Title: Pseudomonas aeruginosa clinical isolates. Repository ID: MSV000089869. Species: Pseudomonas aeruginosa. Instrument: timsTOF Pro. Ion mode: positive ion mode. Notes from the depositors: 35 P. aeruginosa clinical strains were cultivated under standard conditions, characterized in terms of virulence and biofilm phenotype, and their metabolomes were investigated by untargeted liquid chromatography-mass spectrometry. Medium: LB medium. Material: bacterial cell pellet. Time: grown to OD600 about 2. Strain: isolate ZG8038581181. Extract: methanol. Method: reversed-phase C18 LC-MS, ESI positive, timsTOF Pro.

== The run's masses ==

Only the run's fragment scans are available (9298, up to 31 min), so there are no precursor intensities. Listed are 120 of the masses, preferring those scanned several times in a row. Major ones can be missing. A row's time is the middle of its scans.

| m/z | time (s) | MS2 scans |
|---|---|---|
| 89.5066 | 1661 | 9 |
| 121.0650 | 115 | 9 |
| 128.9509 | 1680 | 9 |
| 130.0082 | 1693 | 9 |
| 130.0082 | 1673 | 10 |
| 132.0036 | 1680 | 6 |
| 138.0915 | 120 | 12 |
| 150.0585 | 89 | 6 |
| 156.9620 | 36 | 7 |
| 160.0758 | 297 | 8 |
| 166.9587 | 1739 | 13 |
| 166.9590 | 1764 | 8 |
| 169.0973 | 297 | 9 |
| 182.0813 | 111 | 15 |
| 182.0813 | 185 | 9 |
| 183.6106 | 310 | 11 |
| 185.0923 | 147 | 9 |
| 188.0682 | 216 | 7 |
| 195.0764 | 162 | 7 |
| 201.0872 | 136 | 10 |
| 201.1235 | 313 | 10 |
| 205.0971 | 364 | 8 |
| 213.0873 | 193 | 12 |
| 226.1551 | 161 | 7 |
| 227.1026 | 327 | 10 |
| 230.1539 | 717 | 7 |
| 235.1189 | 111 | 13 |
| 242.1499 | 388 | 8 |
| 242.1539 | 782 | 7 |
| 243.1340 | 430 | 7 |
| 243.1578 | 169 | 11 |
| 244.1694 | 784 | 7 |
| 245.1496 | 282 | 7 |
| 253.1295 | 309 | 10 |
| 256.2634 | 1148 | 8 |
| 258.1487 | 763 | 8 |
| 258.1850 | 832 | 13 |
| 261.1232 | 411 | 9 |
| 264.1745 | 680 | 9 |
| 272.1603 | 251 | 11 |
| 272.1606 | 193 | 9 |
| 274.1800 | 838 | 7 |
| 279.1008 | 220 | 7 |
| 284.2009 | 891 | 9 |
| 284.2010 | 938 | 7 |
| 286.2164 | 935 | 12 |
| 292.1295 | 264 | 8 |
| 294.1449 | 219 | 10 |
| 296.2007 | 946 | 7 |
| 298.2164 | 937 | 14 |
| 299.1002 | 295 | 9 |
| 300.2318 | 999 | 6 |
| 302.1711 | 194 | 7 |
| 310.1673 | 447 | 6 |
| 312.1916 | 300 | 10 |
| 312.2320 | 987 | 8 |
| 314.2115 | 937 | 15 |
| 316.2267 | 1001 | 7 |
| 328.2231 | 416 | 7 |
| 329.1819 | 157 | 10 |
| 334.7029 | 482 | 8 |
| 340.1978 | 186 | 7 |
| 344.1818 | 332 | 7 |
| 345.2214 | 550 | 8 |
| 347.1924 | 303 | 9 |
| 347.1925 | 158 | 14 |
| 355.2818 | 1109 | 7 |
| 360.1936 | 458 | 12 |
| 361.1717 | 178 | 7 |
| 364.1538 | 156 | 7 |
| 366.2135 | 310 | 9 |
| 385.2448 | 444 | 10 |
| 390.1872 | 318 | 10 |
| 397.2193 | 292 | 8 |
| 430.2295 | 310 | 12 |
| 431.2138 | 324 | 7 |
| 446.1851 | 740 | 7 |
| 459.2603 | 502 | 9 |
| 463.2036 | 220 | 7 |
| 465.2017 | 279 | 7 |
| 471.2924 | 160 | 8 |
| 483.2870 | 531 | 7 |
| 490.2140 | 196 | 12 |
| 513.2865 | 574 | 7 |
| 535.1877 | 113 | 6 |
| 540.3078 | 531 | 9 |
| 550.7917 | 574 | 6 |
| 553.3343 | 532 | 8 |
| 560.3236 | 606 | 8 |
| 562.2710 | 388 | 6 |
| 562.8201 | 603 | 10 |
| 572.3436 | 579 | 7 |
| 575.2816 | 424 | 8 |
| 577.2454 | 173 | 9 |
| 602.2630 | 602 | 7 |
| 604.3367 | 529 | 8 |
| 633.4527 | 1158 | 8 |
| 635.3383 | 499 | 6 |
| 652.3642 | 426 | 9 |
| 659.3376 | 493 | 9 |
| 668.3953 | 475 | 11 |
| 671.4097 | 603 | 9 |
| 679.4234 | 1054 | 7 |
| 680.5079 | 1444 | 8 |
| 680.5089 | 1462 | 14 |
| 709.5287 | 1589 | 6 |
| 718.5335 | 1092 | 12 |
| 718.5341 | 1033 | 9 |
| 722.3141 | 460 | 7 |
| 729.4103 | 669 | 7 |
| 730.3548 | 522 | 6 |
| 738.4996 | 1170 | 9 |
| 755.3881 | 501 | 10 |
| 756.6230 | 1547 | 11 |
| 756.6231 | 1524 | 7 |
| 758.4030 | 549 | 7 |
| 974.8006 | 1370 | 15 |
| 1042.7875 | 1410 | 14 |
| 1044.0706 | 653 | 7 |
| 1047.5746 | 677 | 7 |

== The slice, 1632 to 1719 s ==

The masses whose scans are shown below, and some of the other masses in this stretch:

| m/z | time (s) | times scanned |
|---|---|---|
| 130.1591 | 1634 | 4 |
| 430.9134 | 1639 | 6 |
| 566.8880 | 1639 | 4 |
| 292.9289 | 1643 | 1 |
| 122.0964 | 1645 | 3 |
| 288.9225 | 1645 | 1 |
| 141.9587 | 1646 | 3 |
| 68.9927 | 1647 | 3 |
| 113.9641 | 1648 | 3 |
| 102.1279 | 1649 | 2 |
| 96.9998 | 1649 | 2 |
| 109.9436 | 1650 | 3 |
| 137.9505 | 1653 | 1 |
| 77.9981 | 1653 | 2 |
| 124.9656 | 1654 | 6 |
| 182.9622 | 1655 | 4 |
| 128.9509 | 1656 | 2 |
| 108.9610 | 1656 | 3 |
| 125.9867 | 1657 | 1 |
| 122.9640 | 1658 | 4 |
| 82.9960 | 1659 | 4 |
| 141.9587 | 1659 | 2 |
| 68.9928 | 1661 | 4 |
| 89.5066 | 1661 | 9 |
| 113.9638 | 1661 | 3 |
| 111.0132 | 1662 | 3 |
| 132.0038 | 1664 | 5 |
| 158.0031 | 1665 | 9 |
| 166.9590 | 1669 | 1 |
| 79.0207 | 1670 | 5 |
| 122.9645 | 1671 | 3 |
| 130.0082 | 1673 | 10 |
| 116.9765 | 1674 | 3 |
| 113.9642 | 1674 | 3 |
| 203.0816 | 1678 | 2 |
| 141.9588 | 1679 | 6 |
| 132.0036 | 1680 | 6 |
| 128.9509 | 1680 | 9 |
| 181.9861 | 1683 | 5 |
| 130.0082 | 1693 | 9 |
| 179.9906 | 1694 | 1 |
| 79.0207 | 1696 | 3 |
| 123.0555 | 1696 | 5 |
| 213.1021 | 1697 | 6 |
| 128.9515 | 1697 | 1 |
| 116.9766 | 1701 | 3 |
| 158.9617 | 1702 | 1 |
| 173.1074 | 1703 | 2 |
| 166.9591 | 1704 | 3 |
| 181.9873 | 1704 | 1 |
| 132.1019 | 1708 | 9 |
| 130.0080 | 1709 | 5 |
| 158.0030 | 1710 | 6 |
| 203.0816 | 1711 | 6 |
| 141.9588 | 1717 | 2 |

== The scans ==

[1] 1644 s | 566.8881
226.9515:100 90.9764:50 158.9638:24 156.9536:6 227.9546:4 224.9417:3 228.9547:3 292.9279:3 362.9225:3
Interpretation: Likely salt cluster ion.

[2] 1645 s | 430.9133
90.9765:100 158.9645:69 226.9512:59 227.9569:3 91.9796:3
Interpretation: Likely salt cluster ion.

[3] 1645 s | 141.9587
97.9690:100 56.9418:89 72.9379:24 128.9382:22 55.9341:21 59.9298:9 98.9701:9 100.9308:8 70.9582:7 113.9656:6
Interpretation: Likely inorganic or metal-containing ion.

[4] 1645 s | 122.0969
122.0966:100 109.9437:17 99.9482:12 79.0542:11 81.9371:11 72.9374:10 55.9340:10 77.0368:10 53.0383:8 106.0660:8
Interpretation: Likely formula C8H11N ([M+H]+, ion C8H12N+).

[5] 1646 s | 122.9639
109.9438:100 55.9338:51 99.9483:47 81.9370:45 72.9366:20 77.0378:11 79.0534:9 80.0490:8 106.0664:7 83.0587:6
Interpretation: Likely inorganic or metal-containing ion.

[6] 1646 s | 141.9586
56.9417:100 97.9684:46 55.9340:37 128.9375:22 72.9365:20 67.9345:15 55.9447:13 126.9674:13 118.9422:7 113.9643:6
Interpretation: Likely inorganic or metal-containing ion.

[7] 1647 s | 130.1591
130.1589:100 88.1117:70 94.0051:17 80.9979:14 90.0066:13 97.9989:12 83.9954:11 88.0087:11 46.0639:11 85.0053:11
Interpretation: The ion is C8H20N+.

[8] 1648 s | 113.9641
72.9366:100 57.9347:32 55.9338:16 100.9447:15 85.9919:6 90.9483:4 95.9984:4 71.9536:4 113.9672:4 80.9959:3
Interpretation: Likely inorganic or metal-containing ion.

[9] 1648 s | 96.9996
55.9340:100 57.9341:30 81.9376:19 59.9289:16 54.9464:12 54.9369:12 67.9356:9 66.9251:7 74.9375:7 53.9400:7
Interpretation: Likely inorganic or metal-containing ion.

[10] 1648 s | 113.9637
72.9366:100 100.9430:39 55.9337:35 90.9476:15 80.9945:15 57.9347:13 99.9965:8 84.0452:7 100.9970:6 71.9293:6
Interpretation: Likely inorganic or metal-containing ion.

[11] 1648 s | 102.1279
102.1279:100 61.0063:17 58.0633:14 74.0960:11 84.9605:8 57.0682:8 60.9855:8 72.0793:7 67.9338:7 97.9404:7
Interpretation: Likely formula C6H15N ([M+H]+, ion C6H16N+).

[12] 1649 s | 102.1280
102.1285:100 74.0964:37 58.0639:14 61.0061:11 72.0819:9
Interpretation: Likely formula C6H15N ([M+H]+, ion C6H16N+). Class: Organonitrogen compounds. This scan alone may not settle the call.
Chance of each structure for C6H15N [M+H]+:
Triethylamine, CCN(CC)CC, p=0.39
hexylamine, CCCCCCN, p=0.14
2-hexanamine, CCCCC(C)N, p=0.07
something else, p=0.40
Peaks:
74.0964 = C4H12N+ (loss of C2H4)
102.1285 = C6H16N+ precursor

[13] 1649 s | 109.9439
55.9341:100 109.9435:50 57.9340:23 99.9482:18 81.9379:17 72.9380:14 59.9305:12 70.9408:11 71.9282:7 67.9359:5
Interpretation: Likely inorganic or metal-containing ion.

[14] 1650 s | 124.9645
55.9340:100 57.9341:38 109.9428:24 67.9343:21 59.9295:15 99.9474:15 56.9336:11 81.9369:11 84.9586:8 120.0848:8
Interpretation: Likely inorganic or metal-containing ion.

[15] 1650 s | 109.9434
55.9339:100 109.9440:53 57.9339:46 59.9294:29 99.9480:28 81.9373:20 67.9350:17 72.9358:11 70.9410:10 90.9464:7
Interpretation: Likely inorganic or metal-containing ion.

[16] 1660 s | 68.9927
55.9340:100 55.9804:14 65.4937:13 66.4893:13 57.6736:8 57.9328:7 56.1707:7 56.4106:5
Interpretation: Likely inorganic or metal-containing ion.

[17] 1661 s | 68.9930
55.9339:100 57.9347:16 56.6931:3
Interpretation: Likely inorganic or metal-containing ion. This scan alone may not settle the call.

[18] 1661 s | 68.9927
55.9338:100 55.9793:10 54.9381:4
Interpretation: Likely inorganic or metal-containing ion. This scan alone may not settle the call.

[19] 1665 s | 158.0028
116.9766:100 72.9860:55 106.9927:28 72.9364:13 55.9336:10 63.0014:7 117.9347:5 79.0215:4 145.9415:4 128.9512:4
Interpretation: Likely inorganic or metal-containing ion.

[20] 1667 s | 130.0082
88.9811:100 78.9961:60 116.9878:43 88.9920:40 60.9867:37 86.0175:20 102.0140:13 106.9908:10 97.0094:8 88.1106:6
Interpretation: Mass differences fit CO to 102.0140, CO2 to 86.0175. No confident formula. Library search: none.

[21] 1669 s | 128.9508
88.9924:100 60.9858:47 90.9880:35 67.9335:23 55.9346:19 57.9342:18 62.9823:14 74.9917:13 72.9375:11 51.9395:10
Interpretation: Likely inorganic or metal-containing ion.

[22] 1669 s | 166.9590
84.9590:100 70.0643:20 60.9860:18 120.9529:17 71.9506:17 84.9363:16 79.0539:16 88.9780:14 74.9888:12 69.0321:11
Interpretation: Likely inorganic or metal-containing ion.

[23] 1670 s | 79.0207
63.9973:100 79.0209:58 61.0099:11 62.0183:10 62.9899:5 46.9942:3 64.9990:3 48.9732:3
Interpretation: [M+H]+ of C2H6OS, probably Dimethyl sulfoxide, C[S+](C)[O-].
Chance of each structure for C2H6OS [M+H]+:
Dimethyl sulfoxide, C[S+](C)[O-], p=0.78
something else, p=0.22
Peaks:
61.0099 = C2H5S+ (loss of H2O)
62.9899 = CH3OS+ (loss of CH4)
79.0209 = C2H7OS+ precursor

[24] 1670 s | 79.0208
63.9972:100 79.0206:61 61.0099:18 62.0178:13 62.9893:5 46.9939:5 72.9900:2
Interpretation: [M+H]+ of C2H6OS, probably Dimethyl sulfoxide, C[S+](C)[O-].
Chance of each structure for C2H6OS [M+H]+:
Dimethyl sulfoxide, C[S+](C)[O-], p=0.78
something else, p=0.22
Peaks:
61.0099 = C2H5S+ (loss of H2O)
62.9893 = CH3OS+ (loss of CH4)
79.0206 = C2H7OS+ precursor

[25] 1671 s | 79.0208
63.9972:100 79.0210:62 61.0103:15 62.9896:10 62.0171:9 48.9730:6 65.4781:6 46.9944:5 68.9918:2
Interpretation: [M+H]+ of C2H6OS, probably Dimethyl sulfoxide, C[S+](C)[O-].
Chance of each structure for C2H6OS [M+H]+:
Dimethyl sulfoxide, C[S+](C)[O-], p=0.78
something else, p=0.22
Peaks:
46.9944 = CH3S+ (loss of CH4O)
61.0103 = C2H5S+ (loss of H2O)
62.9896 = CH3OS+ (loss of CH4)
79.0210 = C2H7OS+ precursor

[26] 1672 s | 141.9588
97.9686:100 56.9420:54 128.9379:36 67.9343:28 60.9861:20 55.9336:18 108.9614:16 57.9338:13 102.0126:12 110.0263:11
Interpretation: Likely inorganic or metal-containing ion.

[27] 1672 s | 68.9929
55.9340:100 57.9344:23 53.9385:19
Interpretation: Likely inorganic or metal-containing ion.

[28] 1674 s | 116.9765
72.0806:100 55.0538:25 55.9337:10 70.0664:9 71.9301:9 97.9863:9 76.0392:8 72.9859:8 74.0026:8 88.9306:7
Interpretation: Likely inorganic or metal-containing ion. This scan alone may not settle the call.

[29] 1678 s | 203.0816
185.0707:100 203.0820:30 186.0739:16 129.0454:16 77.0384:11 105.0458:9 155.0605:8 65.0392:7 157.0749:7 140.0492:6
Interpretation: [M+H]+ of C11H10N2O2; probably Vasicinone, O=c1c2ccccc2nc2n1CCC2O or a near isomer. Class: Diazanaphthalenes.
Chance of each structure for C11H10N2O2 [M+H]+:
Vasicinone, O=c1c2ccccc2nc2n1CCC2O, p=0.42
something else, p=0.58
Peaks:
65.0392 = C5H5+
77.0384 = C6H5+
105.0458 = C6H5N2+ (loss of C5H6O2)
129.0454 = C8H5N2+ (loss of C3H6O2)
140.0492 = C10H6N+ (loss of CH5NO2)
155.0605 = C10H7N2+ (loss of CH4O2)
185.0707 = C11H9N2O+ (loss of H2O)
203.0820 = C11H11N2O2+ precursor

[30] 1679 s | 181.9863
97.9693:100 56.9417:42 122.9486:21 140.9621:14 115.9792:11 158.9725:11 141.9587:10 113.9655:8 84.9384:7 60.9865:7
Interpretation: Likely inorganic or metal-containing ion.

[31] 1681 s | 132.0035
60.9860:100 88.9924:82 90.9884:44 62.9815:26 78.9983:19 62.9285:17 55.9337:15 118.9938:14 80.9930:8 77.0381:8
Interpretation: No confident formula. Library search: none.

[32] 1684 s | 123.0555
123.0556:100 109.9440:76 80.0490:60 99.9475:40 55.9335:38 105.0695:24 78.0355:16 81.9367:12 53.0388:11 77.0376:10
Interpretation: The ion is C6H7N2O+. Some main peaks are unassigned, so the spectrum may be mixed.

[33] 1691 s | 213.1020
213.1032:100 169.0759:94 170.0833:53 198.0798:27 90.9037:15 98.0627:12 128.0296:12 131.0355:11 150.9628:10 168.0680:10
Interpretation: [M+H]+ of C13H12N2O; best candidate, uncertain: Harmine, COc1ccc2c(c1)[nH]c1c(C)nccc12. This scan alone may not settle the call.
Chance of each structure for C13H12N2O [M+H]+:
Harmine, COc1ccc2c(c1)[nH]c1c(C)nccc12, p=0.54
6-Methoxyharman, COc1ccc2[nH]c3c(C)nccc3c2c1, p=0.19
7-methoxy-1-methyl-2H-pyrido[3,4-b]indole, COc1ccc2c3cc[nH]c(C)c-3nc2c1, p=0.04
something else, p=0.23
Peaks:
168.0680 = C11H8N2+•
169.0759 = C11H9N2+ (loss of C2H4O)
170.0833 = C11H10N2+•
198.0798 = C12H10N2O+•
213.1032 = C13H13N2O+ precursor

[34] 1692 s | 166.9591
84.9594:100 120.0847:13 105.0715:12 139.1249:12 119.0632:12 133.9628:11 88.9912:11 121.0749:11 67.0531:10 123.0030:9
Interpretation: Likely inorganic or metal-containing ion. This scan alone may not settle the call.

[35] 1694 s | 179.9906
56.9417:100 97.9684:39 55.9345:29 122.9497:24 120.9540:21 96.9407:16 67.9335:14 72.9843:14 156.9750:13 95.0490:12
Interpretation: Likely inorganic or metal-containing ion.

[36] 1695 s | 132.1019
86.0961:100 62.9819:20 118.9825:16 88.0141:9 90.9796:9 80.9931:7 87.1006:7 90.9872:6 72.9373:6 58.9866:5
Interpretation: Tentatively Leucine, CC(C)CC(N)C(=O)O or a related isomer (C6H13NO2, [M+H]+). Class: Carboxylic acids and derivatives.
Peaks:
86.0961 = C5H12N+ (loss of CH2O2)

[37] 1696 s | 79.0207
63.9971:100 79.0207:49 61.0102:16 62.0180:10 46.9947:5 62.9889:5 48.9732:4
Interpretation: [M+H]+ of C2H6OS, probably Dimethyl sulfoxide, C[S+](C)[O-].
Chance of each structure for C2H6OS [M+H]+:
Dimethyl sulfoxide, C[S+](C)[O-], p=0.78
something else, p=0.22
Peaks:
46.9947 = CH3S+ (loss of CH4O)
61.0102 = C2H5S+ (loss of H2O)
79.0207 = C2H7OS+ precursor

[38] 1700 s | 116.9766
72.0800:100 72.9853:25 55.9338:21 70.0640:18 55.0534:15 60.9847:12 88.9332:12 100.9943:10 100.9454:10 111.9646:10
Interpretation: No confident formula. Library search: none.

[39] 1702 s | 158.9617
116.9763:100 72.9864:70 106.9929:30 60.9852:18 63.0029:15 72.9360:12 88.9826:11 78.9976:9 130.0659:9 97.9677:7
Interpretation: Likely salt cluster ion.

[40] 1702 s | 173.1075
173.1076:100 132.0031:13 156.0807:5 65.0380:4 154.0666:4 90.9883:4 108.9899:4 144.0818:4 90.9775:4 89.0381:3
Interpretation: Ion formula probably C11H13N2+.

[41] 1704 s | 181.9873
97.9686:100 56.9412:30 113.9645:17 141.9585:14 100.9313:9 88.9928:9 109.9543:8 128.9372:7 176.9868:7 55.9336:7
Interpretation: Likely inorganic or metal-containing ion.

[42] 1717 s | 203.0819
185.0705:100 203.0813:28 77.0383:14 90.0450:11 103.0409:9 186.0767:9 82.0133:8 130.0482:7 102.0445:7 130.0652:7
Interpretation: [M+H]+ of C11H10N2O2; best candidate, uncertain: Vasicinone, O=c1c2ccccc2nc2n1CCC2O. Class: Diazanaphthalenes.
Chance of each structure for C11H10N2O2 [M+H]+:
Vasicinone, O=c1c2ccccc2nc2n1CCC2O, p=0.58
something else, p=0.42
Peaks:
77.0383 = C6H5+
130.0652 = C9H8N+ (loss of C2H3NO2)
185.0705 = C11H9N2O+ (loss of H2O)
203.0813 = C11H11N2O2+ precursor

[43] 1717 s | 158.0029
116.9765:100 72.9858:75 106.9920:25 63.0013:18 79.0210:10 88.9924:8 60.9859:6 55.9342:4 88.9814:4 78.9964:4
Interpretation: Likely inorganic or metal-containing ion.

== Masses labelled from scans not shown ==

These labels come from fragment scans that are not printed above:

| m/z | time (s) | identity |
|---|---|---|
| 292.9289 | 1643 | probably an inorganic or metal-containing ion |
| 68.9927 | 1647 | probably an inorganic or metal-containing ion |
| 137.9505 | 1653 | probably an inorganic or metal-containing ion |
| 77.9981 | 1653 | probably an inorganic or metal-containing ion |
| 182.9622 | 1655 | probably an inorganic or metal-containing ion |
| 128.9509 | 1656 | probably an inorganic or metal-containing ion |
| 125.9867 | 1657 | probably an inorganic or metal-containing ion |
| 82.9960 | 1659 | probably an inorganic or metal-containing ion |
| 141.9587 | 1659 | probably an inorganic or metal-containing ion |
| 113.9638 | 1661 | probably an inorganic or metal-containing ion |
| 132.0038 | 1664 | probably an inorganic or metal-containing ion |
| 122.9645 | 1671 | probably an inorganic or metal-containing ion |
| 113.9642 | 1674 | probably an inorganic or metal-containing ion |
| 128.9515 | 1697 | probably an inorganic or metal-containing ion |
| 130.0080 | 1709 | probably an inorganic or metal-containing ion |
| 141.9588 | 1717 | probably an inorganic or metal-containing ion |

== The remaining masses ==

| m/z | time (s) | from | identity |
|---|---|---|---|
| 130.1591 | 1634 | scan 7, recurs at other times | probably C8H20N+ (perhaps background, or a peak's tail) |
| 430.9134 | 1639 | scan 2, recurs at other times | probably a salt cluster ion (perhaps background, or a peak's tail) |
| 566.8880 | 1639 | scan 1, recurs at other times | probably a salt cluster ion (perhaps background, or a peak's tail) |
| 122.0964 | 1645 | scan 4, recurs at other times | probably C8H11N [M+H]+ (perhaps background, or a peak's tail) |
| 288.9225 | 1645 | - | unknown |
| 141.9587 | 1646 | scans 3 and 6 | probably an inorganic or metal-containing ion |
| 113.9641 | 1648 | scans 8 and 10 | probably an inorganic or metal-containing ion |
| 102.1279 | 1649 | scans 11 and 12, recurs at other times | probably C6H15N [M+H]+ (perhaps background, or a peak's tail) |
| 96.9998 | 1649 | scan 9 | probably an inorganic or metal-containing ion |
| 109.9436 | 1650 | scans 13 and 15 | probably an inorganic or metal-containing ion |
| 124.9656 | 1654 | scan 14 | probably an inorganic or metal-containing ion |
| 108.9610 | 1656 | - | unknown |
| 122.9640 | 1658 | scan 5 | probably an inorganic or metal-containing ion |
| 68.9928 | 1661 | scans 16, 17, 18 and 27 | probably an inorganic or metal-containing ion |
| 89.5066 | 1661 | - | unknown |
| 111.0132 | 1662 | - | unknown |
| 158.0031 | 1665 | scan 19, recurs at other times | probably an inorganic or metal-containing ion (perhaps background, or a peak's tail) |
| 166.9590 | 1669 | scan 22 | probably an inorganic or metal-containing ion |
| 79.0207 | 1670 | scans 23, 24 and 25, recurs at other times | likely Dimethyl sulfoxide, C2H6OS [M+H]+, usually a lab contaminant (perhaps background, or a peak's tail) |
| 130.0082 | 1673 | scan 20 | unknown |
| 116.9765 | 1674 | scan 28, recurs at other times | probably an inorganic or metal-containing ion (perhaps background, or a peak's tail) |
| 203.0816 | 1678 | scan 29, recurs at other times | likely Vasicinone or an isomer, C11H10N2O2 [M+H]+ (perhaps background, or a peak's tail) |
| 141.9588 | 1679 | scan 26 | probably an inorganic or metal-containing ion |
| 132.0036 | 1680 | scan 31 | unknown |
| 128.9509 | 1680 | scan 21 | probably an inorganic or metal-containing ion |
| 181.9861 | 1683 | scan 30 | probably an inorganic or metal-containing ion |
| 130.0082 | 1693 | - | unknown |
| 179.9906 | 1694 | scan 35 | probably an inorganic or metal-containing ion |
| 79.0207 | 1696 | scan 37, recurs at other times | likely Dimethyl sulfoxide, C2H6OS [M+H]+, usually a lab contaminant (perhaps background, or a peak's tail) |
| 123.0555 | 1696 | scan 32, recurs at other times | probably C6H7N2O+ (the spectrum may be mixed) (perhaps background, or a peak's tail) |
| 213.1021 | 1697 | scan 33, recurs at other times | tentatively Harmine, C13H12N2O [M+H]+ (perhaps background, or a peak's tail) |
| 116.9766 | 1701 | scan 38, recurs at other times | unknown (perhaps background, or a peak's tail) |
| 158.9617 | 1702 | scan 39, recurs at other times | probably a salt cluster ion (perhaps background, or a peak's tail) |
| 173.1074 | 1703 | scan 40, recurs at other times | tentatively C11H13N2+ (perhaps background, or a peak's tail) |
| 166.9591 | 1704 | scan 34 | probably an inorganic or metal-containing ion |
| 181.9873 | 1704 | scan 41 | probably an inorganic or metal-containing ion |
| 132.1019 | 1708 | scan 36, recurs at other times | tentatively Leucine or an isomer, C6H13NO2 [M+H]+ (perhaps background, or a peak's tail) |
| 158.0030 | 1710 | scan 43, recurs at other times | probably an inorganic or metal-containing ion (perhaps background, or a peak's tail) |
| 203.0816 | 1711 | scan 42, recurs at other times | tentatively Vasicinone, C11H10N2O2 [M+H]+ (perhaps background, or a peak's tail) |